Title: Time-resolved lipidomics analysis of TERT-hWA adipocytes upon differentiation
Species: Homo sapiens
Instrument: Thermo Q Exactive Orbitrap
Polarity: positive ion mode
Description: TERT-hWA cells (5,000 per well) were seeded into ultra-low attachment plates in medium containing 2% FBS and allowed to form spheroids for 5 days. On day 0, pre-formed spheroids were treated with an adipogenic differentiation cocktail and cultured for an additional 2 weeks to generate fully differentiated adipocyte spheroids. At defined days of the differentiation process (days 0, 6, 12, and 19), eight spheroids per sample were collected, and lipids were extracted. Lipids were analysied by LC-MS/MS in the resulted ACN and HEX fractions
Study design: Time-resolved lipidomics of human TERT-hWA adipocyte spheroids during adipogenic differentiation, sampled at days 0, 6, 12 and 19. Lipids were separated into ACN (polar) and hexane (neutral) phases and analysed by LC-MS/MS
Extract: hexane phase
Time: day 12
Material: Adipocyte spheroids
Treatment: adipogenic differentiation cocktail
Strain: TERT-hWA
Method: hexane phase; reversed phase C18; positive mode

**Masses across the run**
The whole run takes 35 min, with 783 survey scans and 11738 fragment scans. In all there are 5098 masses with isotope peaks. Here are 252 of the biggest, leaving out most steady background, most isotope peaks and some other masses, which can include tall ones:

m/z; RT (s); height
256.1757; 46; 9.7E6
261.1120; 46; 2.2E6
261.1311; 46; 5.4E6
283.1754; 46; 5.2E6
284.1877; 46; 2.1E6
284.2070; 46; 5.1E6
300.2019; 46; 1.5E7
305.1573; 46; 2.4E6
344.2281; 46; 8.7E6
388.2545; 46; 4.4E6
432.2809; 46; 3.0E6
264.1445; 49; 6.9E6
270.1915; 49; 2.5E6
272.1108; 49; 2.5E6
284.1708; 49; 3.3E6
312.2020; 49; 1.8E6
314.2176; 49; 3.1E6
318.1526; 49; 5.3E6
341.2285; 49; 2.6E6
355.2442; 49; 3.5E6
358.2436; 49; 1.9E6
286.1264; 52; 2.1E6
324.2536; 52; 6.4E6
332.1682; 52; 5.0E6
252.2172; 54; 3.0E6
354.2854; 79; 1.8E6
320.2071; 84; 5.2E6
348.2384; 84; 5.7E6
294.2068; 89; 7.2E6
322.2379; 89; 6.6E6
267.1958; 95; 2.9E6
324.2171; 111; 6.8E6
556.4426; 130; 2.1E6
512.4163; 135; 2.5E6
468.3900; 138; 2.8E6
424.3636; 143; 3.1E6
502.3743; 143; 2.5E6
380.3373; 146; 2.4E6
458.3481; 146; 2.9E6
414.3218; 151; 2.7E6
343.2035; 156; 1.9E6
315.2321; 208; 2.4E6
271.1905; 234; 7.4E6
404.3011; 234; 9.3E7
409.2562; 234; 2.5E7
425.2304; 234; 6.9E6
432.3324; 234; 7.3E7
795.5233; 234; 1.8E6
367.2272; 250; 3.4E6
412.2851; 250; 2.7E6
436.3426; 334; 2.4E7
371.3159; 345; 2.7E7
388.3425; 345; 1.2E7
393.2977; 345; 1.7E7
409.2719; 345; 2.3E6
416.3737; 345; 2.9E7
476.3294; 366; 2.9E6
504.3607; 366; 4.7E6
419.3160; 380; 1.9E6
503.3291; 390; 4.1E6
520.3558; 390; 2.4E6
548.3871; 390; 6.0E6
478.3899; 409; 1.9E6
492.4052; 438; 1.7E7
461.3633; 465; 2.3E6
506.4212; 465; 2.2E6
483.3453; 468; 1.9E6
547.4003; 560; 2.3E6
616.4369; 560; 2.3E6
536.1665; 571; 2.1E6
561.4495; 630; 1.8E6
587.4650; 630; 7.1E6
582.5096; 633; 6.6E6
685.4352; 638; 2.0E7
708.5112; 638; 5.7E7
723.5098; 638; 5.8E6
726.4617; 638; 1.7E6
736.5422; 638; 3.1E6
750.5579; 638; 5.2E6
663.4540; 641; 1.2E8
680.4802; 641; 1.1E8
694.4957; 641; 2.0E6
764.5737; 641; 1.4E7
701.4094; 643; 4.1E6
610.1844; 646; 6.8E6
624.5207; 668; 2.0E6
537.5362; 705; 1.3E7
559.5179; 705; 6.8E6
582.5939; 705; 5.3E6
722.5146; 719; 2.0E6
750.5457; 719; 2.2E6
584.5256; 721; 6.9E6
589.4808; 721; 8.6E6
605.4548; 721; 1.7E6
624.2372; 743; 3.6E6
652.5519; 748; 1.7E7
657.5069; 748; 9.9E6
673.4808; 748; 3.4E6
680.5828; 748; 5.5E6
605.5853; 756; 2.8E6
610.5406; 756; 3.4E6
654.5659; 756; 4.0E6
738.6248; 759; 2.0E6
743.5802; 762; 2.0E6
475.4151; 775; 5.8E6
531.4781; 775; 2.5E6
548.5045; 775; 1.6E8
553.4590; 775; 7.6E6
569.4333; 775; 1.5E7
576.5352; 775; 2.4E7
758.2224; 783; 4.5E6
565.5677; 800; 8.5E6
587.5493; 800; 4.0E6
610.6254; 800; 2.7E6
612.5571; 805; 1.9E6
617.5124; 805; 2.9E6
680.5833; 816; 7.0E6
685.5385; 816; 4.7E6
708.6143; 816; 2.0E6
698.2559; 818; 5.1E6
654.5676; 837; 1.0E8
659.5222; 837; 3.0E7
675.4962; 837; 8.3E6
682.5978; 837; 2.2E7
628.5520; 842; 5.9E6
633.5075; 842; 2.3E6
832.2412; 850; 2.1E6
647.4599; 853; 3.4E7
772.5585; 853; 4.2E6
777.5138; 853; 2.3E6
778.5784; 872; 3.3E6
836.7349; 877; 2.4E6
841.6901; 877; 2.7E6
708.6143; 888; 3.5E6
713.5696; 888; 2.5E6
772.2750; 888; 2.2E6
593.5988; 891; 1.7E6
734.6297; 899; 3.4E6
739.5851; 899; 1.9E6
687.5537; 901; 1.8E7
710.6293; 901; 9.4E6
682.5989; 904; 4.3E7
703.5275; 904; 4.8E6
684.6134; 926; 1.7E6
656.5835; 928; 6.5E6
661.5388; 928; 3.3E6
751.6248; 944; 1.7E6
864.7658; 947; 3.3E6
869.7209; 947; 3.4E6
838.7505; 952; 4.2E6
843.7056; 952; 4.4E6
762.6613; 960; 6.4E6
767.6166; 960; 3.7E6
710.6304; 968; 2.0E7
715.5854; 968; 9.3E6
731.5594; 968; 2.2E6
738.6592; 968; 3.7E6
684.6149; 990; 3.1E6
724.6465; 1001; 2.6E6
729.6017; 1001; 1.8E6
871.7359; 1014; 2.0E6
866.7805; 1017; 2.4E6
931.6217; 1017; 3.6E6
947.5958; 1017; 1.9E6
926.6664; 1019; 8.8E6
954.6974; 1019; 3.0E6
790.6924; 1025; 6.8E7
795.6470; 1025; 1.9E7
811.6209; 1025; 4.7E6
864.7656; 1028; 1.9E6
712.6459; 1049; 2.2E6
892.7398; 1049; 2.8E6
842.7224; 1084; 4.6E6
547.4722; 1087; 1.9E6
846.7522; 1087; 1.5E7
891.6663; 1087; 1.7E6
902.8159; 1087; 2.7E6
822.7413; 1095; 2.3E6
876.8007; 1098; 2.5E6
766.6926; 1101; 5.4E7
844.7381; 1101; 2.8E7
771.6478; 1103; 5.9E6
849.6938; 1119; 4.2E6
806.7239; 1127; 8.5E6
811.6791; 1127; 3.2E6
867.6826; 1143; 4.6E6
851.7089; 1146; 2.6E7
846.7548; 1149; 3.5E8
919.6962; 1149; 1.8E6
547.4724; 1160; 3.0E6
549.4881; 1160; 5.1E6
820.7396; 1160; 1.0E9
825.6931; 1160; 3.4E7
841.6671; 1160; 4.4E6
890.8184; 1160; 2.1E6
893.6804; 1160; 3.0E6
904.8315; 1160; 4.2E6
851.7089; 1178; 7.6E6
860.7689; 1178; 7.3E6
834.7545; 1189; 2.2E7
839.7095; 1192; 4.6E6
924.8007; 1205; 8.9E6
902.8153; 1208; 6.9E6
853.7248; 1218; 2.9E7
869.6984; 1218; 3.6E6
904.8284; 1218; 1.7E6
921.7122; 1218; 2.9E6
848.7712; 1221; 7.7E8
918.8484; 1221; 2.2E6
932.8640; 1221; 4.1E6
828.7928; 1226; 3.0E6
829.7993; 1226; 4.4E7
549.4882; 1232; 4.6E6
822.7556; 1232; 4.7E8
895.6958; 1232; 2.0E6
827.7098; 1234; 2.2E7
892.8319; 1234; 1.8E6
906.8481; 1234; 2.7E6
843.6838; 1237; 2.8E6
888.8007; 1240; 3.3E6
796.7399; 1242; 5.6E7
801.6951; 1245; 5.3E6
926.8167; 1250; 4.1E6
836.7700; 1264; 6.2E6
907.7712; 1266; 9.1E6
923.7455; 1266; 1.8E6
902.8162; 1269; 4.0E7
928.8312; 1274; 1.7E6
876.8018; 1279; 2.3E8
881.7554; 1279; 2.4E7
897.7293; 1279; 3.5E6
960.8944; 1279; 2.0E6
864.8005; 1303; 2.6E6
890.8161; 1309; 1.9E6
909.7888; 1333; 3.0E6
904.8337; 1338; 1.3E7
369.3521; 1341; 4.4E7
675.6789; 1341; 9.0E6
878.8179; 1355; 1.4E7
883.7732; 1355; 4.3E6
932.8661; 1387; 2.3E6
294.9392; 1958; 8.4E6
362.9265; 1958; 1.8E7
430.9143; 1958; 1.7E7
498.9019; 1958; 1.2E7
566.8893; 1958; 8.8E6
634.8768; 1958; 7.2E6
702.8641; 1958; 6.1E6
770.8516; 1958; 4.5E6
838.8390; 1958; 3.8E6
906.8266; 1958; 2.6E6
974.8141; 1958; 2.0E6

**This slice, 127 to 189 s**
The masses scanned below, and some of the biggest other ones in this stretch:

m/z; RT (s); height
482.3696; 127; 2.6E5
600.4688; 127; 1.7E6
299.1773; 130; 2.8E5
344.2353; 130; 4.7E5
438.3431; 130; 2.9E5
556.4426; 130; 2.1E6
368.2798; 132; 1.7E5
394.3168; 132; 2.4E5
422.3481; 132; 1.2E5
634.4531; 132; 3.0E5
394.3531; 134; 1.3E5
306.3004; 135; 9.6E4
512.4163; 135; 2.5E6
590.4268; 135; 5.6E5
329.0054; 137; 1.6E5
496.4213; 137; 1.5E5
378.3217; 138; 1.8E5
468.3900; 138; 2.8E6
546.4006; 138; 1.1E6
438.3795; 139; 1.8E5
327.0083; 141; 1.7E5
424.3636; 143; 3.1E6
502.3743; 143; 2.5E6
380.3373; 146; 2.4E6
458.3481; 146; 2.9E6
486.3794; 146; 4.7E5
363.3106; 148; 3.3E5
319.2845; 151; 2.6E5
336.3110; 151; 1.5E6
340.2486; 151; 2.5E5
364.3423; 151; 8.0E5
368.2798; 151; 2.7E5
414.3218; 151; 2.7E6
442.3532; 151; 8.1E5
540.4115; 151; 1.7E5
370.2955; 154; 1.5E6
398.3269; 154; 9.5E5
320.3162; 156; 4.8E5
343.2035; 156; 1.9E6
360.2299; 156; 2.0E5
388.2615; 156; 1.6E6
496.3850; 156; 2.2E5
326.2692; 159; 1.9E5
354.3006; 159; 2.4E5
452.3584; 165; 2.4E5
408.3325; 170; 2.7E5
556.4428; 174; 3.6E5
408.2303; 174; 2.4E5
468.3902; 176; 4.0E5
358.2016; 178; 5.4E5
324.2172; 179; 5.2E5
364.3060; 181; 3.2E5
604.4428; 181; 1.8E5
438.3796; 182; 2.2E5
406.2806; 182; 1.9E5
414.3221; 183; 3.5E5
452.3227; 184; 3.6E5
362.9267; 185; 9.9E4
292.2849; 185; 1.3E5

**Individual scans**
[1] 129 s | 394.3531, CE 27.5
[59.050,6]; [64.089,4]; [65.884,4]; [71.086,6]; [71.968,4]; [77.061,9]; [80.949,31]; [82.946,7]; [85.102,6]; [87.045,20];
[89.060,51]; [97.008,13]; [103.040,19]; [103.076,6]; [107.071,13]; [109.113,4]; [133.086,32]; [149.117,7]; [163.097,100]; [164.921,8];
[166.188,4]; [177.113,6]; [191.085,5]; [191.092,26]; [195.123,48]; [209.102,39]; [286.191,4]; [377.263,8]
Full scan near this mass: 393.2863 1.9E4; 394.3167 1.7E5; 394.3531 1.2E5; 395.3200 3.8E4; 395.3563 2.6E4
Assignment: Best ion formula, uncertain: C21H48NO5+. The spectrum may be mixed.
Possible structures for C21H44O5 [M+NH4]+ (probability): 2-[2-[2-(2-tridecoxyethoxy)ethoxy]ethoxy]ethanol, CCCCCCCCCCCCCOCCOCCOCCOCCO (18%); not listed (82%)
Fragment ions: 59.050 = C3H7O+; 71.086 = C5H11+; 77.061 = C3H9O2+; 85.102 = C6H13+; 87.045 = C4H7O2+; 103.040 = C4H7O3+; 103.076 = C5H11O2+; 107.071 = C4H11O3+; 149.117 = C7H17O3+; 163.097 = C7H15O4+; 195.123 = C8H19O5+ loss of C13H29N

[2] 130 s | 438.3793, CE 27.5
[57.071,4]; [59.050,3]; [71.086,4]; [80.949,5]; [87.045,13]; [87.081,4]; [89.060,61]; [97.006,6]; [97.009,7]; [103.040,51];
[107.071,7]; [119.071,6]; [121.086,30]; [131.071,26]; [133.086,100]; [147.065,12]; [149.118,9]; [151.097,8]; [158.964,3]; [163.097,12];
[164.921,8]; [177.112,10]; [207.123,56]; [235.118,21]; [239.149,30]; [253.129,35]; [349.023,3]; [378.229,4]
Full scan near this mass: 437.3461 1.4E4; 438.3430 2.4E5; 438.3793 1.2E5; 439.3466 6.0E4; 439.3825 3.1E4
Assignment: Likely formula C23H48O6 ([M+NH4]+, ion C23H52NO6+). Class: Organooxygen compounds. A better scan would help confirm this. The spectrum may be mixed.
Possible structures for C23H48O6 [M+NH4]+ (probability): 2-[2-[2-[2-(2-tridecoxyethoxy)ethoxy]ethoxy]ethoxy]ethanol, CCCCCCCCCCCCCOCCOCCOCCOCCOCCO (25%); CCCCCCCCCCCC(C)OCCOCCOCCOCCOCCO (in silico) (4%); not listed (71%)
Fragment ions: 57.071 = C4H9+; 87.045 = C4H7O2+; 103.040 = C4H7O3+; 107.071 = C4H11O3+; 119.071 = C5H11O3+; 121.086 = C5H13O3+; 131.071 = C6H11O3+; 147.065 = C6H11O4+; 149.118 = C7H17O3+; 151.097 = C6H15O4+; 163.097 = C7H15O4+; 207.123 = C9H19O5+; 239.149 = C10H23O6+ loss of C13H29N

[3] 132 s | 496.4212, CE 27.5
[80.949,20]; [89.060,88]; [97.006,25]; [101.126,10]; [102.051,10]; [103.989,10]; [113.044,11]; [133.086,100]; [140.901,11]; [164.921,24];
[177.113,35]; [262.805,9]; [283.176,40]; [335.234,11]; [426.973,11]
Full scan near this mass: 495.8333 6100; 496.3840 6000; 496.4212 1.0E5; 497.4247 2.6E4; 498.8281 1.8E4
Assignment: Likely formula C26H54O7 ([M+NH4]+, ion C26H58NO7+).
Fragment ions: 283.176 = C12H27O7+

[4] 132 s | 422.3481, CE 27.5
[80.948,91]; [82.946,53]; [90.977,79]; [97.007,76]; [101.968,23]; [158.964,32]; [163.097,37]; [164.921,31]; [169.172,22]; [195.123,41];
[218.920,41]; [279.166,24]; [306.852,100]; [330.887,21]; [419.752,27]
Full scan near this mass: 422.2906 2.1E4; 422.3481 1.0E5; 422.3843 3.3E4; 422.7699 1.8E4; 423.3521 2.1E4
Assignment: Best ion formula, uncertain: C22H48NO6+. This ion alone may not settle the call. Some main peaks are unassigned, so the spectrum may be mixed.

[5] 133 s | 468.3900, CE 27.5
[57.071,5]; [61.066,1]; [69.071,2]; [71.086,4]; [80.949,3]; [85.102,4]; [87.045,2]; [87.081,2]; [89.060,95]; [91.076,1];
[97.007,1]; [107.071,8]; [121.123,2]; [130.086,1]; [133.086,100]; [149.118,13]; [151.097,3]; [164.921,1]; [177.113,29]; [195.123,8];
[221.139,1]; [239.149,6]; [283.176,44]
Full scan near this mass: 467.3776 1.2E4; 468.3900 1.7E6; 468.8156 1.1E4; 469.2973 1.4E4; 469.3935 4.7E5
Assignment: Likely formula C24H50O7 ([M+NH4]+, ion C24H54NO7+). Class: Organooxygen compounds.
Possible structures for C24H50O7 [M+NH4]+ (probability): Hexaethylene glycol monododecyl ether, CCCCCCCCCCCCOCCOCCOCCOCCOCCOCCO (19%); not listed (81%)
Fragment ions: 57.071 = C4H9+; 107.071 = C4H11O3+; 149.118 = C7H17O3+; 195.123 = C8H19O5+; 239.149 = C10H23O6+; 283.176 = C12H27O7+ loss of C12H27N

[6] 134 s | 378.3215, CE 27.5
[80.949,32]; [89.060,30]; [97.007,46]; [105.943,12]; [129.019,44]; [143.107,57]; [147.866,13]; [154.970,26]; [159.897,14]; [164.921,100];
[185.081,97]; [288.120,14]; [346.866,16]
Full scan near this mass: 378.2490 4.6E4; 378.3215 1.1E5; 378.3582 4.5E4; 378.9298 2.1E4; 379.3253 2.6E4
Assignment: Composition C20H44NO5+; not identified further. Some main peaks are unassigned, so the spectrum may be mixed. The spectrum may be mixed.

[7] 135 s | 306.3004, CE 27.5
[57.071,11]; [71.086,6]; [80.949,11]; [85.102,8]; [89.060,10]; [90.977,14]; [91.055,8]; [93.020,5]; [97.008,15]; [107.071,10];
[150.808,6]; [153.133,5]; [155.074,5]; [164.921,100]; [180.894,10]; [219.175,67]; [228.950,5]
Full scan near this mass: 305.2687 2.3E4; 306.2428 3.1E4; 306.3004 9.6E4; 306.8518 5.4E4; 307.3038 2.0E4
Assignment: Likely formula C17H36O3 ([M+NH4]+, ion C17H40NO3+). Some main peaks are unassigned, so the spectrum may be mixed.

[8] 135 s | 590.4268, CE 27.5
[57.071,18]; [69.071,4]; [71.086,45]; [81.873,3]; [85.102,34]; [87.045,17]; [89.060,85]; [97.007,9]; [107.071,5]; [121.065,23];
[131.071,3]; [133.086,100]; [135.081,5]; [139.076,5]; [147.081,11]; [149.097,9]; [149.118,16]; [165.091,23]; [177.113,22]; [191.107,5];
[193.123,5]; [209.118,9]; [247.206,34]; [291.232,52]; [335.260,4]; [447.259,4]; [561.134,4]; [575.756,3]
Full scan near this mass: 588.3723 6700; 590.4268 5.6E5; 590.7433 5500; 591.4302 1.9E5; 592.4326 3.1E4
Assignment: Tentatively CCCCCCCCCc1ccc(OCCOCCOCCOCCOCCOCCOCCOCCO)cc1 or a related isomer (C31H56O9, [M+NH4]+). Class: Phenol ethers.
Possible structures for C31H56O9 [M+NH4]+ (probability): CCCCCCCCCc1ccc(OCCOCCOCCOCCOCCOCCOCCOCCO)cc1 (42%); CCCCCCC(C)(C)c1ccc(OCCOCCOCCOCCOCCOCCOCCOCCO)cc1 (7%); CCC(C)CCC(CC)c1ccc(OCCOCCOCCOCCOCCOCCOCCOCCO)cc1 (3%); not listed (48%)
Fragment ions: 57.071 = C4H9+; 71.086 = C5H11+; 85.102 = C6H13+; 87.045 = C4H7O2+; 107.071 = C4H11O3+; 121.065 = C8H9O+; 135.081 = C9H11O+; 139.076 = C8H11O2+; 147.081 = C10H11O+; 149.097 = C10H13O+; 149.118 = C7H17O3+; 165.091 = C10H13O2+; 191.107 = C12H15O2+; 193.123 = C12H17O2+; 209.118 = C12H17O3+; 247.206 = C17H27O+; 291.232 = C19H31O2+

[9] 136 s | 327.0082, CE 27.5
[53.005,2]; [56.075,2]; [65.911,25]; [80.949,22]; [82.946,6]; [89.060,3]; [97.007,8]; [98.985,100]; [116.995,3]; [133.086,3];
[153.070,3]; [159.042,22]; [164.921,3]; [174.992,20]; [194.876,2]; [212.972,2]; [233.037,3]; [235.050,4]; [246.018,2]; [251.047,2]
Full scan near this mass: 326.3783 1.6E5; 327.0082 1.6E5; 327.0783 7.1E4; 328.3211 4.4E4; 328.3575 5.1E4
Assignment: Best ion formula, uncertain: C9H19Cl3O4P+. The spectrum may be mixed.

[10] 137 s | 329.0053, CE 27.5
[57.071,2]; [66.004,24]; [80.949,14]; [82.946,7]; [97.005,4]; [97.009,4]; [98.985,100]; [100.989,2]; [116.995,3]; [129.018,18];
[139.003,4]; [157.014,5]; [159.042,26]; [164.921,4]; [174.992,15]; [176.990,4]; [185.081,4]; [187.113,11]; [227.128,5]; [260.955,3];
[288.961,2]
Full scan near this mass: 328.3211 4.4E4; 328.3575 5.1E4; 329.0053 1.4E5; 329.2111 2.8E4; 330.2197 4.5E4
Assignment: Best ion formula, uncertain: C9H19Cl3O4P+. The selected precursor is its M+2 isotope peak.

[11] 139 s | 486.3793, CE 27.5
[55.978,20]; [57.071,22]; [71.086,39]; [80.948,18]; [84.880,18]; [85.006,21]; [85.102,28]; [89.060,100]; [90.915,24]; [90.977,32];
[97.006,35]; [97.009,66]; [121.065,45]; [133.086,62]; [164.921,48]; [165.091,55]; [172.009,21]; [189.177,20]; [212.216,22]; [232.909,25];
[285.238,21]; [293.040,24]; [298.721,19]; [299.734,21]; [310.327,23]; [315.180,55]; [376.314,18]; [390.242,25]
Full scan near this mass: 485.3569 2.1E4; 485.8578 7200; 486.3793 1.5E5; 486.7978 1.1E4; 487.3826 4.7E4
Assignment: Likely formula C27H48O6 ([M+NH4]+, ion C27H52NO6+). Some main peaks are unassigned, so the spectrum may be mixed.

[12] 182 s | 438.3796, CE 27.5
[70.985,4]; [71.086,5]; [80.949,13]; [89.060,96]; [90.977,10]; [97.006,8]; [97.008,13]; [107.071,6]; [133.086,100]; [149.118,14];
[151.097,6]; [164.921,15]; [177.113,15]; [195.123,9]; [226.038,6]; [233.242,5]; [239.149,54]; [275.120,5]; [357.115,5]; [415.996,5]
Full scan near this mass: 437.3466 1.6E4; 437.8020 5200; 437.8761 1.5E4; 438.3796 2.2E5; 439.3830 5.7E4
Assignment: Likely formula C23H48O6 ([M+NH4]+, ion C23H52NO6+). Class: Organooxygen compounds.
Possible structures for C23H48O6 [M+NH4]+ (probability): 2-[2-[2-[2-(2-tridecoxyethoxy)ethoxy]ethoxy]ethoxy]ethanol, CCCCCCCCCCCCCOCCOCCOCCOCCOCCO (13%); CCCCCCCCCCCC(C)OCCOCCOCCOCCOCCO (in silico) (8%); CCCCCCCC(CCCCC)OCCOCCOCCOCCOCCO (3%); not listed (76%)
Fragment ions: 71.086 = C5H11+; 107.071 = C4H11O3+; 149.118 = C7H17O3+; 151.097 = C6H15O4+; 195.123 = C8H19O5+; 239.149 = C10H23O6+ loss of C13H29N

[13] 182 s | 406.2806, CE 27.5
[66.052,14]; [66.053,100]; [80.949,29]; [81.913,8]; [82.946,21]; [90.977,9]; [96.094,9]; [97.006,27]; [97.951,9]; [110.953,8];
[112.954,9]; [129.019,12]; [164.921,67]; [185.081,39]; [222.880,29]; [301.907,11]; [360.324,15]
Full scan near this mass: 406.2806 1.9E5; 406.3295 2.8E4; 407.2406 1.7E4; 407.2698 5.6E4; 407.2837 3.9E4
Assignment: Best ion formula, uncertain: C20H40NO7+. This spectrum alone may not be enough to confirm it. Some main peaks are unassigned, so the spectrum may be mixed.

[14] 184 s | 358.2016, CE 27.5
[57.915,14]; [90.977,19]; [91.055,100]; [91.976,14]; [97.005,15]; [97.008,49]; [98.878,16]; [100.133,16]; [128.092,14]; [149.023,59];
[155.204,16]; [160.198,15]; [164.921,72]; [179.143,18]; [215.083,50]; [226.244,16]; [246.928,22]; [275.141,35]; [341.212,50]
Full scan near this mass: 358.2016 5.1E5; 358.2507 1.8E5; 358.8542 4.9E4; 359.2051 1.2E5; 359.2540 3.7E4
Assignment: Best ion formula, uncertain: C21H28NO4+. This spectrum alone may not be enough to confirm it. Some main peaks are unassigned, so the spectrum may be mixed.

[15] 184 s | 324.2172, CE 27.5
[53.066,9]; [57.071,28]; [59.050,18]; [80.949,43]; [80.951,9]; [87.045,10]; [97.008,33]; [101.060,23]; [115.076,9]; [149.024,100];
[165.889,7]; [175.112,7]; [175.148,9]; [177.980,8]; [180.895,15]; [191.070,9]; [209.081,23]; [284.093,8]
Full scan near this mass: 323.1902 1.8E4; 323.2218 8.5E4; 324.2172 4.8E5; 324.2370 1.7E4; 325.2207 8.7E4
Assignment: Likely formula C18H26O4 ([M+NH4]+, ion C18H30NO4+). Class: Benzene and substituted derivatives.
Possible structures for C18H26O4 [M+NH4]+ (probability): 2-O-heptyl 1-O-propyl benzene-1,2-dicarboxylate, CCCCCCCOC(=O)c1ccccc1C(=O)OCCC (16%); CCCOC(=O)c1ccccc1C(=O)OC(C(C)C)C(C)C (6%); 4-O-heptyl 1-O-propyl benzene-1,4-dicarboxylate, CCCCCCCOC(=O)c1ccc(C(=O)OCCC)cc1 (5%); 3-O-heptyl 1-O-propyl benzene-1,3-dicarboxylate, CCCCCCCOC(=O)c1cccc(C(=O)OCCC)c1 (3%); not listed (70%)
Fragment ions: 57.071 = C4H9+; 59.050 = C3H7O+; 87.045 = C4H7O2+; 101.060 = C5H9O2+; 115.076 = C6H11O2+; 149.024 = C8H5O3+; 175.112 = C12H15O+ loss of C6H15NO3; 209.081 = C11H13O4+ loss of C7H17N

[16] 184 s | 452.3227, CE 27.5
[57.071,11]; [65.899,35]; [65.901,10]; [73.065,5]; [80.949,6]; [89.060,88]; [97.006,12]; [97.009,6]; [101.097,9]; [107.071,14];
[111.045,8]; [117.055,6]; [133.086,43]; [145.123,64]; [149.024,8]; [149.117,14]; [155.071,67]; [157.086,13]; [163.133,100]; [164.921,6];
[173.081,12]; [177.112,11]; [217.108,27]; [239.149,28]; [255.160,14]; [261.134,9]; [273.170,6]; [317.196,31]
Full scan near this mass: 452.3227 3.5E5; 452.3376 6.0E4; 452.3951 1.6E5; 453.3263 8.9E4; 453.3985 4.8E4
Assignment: [M+NH4]+ of C22H42O8, probably Bis[2-(2-butoxyethoxy)ethyl] hexandioate, CCCCOCCOCCOC(=O)CCCCC(=O)OCCOCCOCCCC.
Possible structures for C22H42O8 [M+NH4]+ (probability): Bis[2-(2-butoxyethoxy)ethyl] hexandioate, CCCCOCCOCCOC(=O)CCCCC(=O)OCCOCCOCCCC (71%); not listed (29%)
Fragment ions: 57.071 = C4H9+ (piece *CCCC); 73.065 = C4H9O+ (piece *OCCCC); 89.060 = C4H9O2+; 101.097 = C6H13O+ (piece *CCOCCCC); 107.071 = C4H11O3+; 111.045 = C6H7O2+; 117.055 = C5H9O3+; 133.086 = C6H13O3+; 145.123 = C8H17O2+ (piece *CCOCCOCCCC); 149.024 = C8H5O3+; 149.117 = C7H17O3+; 155.071 = C8H11O3+; 157.086 = C8H13O3+; 163.133 = C8H19O3+ (piece *OCCOCCOCCCC); 173.081 = C8H13O4+; 177.112 = C8H17O4+; 217.108 = C10H17O5+; 239.149 = C10H23O6+

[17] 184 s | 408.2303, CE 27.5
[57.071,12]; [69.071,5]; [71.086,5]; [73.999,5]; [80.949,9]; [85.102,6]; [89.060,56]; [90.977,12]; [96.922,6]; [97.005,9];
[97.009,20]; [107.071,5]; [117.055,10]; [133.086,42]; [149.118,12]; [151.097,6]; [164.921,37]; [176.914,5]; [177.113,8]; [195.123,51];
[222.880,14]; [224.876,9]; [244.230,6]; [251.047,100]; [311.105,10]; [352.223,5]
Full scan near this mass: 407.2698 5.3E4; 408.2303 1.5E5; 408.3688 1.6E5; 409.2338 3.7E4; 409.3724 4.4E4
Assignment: By mass alone: 149.118 C7H17O3+, 133.086 C6H13O3+, 117.055 C5H9O3+, 107.071 C4H11O3+, 89.060 C4H9O2+, 85.102 C6H13+, 71.086 C5H11+, 69.071 C5H9+, 57.071 C4H9+. Commonly read as 133.086 (polyethylene glycol unit), 89.060 (polyethylene glycol unit), though other structures fit. No formula scored well. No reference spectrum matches. The spectrum may be mixed.

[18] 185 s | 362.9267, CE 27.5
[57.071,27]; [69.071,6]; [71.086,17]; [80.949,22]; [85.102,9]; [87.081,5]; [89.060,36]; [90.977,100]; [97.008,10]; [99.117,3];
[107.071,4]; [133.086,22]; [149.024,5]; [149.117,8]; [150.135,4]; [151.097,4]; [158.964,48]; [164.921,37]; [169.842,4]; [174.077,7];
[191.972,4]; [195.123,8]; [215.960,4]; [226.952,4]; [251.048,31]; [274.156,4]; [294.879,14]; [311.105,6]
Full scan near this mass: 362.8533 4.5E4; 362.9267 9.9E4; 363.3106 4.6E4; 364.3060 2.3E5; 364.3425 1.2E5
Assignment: Likely salt cluster ion. A better scan would help confirm this. The spectrum may be mixed.

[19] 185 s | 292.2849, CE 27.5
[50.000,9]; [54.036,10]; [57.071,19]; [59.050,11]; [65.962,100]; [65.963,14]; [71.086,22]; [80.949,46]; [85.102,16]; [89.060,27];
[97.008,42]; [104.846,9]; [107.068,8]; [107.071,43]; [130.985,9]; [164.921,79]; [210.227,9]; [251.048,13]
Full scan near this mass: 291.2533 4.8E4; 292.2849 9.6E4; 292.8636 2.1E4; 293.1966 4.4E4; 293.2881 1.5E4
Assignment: Composition C16H38NO3+; not identified further. A better scan would help confirm this. Some main peaks are unassigned, so the spectrum may be mixed.

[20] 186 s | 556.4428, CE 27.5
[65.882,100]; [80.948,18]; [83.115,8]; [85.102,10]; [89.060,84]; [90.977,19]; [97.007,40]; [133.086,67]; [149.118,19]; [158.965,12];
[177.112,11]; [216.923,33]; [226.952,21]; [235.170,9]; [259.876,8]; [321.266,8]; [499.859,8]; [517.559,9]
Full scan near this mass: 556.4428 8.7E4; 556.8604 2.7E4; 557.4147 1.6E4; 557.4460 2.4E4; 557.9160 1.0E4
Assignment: Best ion formula, uncertain: C28H62NO9+. Some main peaks are unassigned, so the spectrum may be mixed.

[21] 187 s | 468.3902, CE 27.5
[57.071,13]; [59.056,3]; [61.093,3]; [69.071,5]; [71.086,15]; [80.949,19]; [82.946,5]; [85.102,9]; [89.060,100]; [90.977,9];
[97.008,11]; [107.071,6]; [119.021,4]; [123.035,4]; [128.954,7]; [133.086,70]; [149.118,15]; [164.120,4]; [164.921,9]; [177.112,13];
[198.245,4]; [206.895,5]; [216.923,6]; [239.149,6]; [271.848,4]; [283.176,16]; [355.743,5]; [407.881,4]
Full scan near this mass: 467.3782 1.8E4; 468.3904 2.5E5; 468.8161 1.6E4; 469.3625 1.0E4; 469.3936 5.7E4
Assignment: Likely formula C24H50O7 ([M+NH4]+, ion C24H54NO7+). Class: Organooxygen compounds.
Possible structures for C24H50O7 [M+NH4]+ (probability): Hexaethylene glycol monododecyl ether, CCCCCCCCCCCCOCCOCCOCCOCCOCCOCCO (19%); not listed (81%)
Fragment ions: 57.071 = C4H9+; 69.071 = C5H9+; 71.086 = C5H11+; 85.102 = C6H13+; 107.071 = C4H11O3+; 149.118 = C7H17O3+; 239.149 = C10H23O6+; 283.176 = C12H27O7+ loss of C12H27N

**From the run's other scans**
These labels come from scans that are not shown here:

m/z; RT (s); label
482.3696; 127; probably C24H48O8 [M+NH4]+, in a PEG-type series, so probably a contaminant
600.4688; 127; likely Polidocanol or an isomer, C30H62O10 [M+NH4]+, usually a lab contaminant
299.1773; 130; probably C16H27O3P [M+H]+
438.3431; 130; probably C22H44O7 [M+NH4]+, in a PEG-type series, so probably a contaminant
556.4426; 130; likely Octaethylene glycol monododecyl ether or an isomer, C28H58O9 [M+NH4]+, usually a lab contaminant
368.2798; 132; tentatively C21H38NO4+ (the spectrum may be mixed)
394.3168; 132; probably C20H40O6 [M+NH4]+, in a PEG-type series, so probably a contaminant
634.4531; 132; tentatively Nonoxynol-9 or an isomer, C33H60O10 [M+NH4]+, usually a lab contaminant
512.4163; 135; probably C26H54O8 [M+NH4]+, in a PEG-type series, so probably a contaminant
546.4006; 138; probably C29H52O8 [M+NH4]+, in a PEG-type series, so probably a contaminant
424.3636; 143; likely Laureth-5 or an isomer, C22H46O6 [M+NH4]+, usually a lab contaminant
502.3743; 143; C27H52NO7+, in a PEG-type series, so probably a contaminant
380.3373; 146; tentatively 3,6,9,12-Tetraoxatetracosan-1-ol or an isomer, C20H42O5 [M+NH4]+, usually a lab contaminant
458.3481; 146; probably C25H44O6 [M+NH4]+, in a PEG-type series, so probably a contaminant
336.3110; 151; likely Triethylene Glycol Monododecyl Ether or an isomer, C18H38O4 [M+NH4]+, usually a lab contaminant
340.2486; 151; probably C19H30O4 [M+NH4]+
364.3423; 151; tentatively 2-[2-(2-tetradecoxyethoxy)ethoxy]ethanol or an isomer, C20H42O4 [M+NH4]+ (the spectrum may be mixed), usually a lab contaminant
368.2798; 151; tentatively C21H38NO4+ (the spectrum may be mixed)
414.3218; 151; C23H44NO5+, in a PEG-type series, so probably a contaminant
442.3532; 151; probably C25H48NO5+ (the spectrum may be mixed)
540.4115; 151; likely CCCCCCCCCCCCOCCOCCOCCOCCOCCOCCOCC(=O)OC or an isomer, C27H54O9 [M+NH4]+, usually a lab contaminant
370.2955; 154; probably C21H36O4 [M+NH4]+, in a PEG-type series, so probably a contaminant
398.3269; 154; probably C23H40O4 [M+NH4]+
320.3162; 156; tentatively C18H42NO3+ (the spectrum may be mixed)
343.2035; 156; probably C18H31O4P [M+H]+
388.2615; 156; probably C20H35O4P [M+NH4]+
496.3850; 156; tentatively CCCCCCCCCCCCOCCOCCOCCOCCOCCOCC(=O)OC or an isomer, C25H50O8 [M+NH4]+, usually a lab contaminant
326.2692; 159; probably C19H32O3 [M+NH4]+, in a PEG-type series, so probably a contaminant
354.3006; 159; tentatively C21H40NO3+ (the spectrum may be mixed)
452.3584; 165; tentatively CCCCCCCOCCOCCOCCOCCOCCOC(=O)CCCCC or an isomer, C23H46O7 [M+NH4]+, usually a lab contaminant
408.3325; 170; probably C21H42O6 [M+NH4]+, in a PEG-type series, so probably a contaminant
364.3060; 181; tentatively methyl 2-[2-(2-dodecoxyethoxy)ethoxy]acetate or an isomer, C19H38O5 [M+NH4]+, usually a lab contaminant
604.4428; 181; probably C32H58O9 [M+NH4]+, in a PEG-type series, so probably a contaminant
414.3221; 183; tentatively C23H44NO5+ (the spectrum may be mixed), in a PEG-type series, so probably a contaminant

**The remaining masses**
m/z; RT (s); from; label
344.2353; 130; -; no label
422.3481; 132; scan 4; tentatively C22H48NO6+ (the spectrum may be mixed)
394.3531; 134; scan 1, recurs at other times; tentatively C21H48NO5+ (the spectrum may be mixed) (perhaps background, or a peak's tail)
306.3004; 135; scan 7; probably C17H36O3 [M+NH4]+ (the spectrum may be mixed)
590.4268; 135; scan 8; tentatively CCCCCCCCCc1ccc(OCCOCCOCCOCCOCCOCCOCCOCCO)cc1 or an isomer, C31H56O9 [M+NH4]+, usually a lab contaminant
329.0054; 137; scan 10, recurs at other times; perhaps an isotope peak of C9H19Cl3O4P+ (perhaps background, or a peak's tail)
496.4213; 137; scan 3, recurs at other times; probably C26H54O7 [M+NH4]+ (perhaps background, or a peak's tail)
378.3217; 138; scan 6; probably C20H44NO5+ (the spectrum may be mixed)
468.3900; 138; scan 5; probably C24H50O7 [M+NH4]+, in a PEG-type series, so probably a contaminant
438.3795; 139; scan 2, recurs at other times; probably C23H48O6 [M+NH4]+ (the spectrum may be mixed) (perhaps background, or a peak's tail)
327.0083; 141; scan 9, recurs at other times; tentatively C9H19Cl3O4P+ (the spectrum may be mixed) (perhaps background, or a peak's tail)
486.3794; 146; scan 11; probably C27H48O6 [M+NH4]+ (the spectrum may be mixed)
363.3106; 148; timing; probably [M+H]+ of the molecule that gives 380.3373 (tentatively 3,6,9,12-Tetraoxatetracosan-1-ol or an isomer), usually a lab contaminant
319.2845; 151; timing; probably [M+H]+ of the molecule that gives 336.3110 (likely Triethylene Glycol Monododecyl Ether or an isomer), usually a lab contaminant
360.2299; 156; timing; probably [M+NH4]+ of the molecule that gives 343.2035 (C18H31O4P)
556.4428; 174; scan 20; tentatively C28H62NO9+ (the spectrum may be mixed)
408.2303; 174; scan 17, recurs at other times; no label (perhaps background, or a peak's tail)
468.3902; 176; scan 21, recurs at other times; probably C24H50O7 [M+NH4]+ (perhaps background, or a peak's tail)
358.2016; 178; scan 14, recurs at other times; tentatively C21H28NO4+ (the spectrum may be mixed) (perhaps background, or a peak's tail)
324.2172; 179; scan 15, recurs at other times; probably C18H26O4 [M+NH4]+ (perhaps background, or a peak's tail)
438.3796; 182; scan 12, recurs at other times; probably C23H48O6 [M+NH4]+ (perhaps background, or a peak's tail)
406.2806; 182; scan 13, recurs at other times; tentatively C20H40NO7+ (the spectrum may be mixed) (perhaps background, or a peak's tail)
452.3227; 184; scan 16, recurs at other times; likely Bis[2-(2-butoxyethoxy)ethyl] hexandioate, C22H42O8 [M+NH4]+, usually a lab contaminant (perhaps background, or a peak's tail)
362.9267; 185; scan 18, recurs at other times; probably a salt cluster ion (perhaps background, or a peak's tail)
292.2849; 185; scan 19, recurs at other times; probably C16H38NO3+ (the spectrum may be mixed) (perhaps background, or a peak's tail)

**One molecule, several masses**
- At 146 s, 2 masses probably come from one molecule, tentatively 3,6,9,12-Tetraoxatetracosan-1-ol or an isomer (C20H42O5), usually a lab contaminant: 380.3373 [M+NH4]+ and 363.3106 [M+H]+.
- At 151 s, 2 masses probably come from one molecule, likely Triethylene Glycol Monododecyl Ether or an isomer (C18H38O4), usually a lab contaminant: 336.3110 [M+NH4]+ and 319.2845 [M+H]+.
- At 156 s, 2 masses probably come from one molecule, C18H31O4P: 343.2035 [M+H]+ and 360.2299 [M+NH4]+.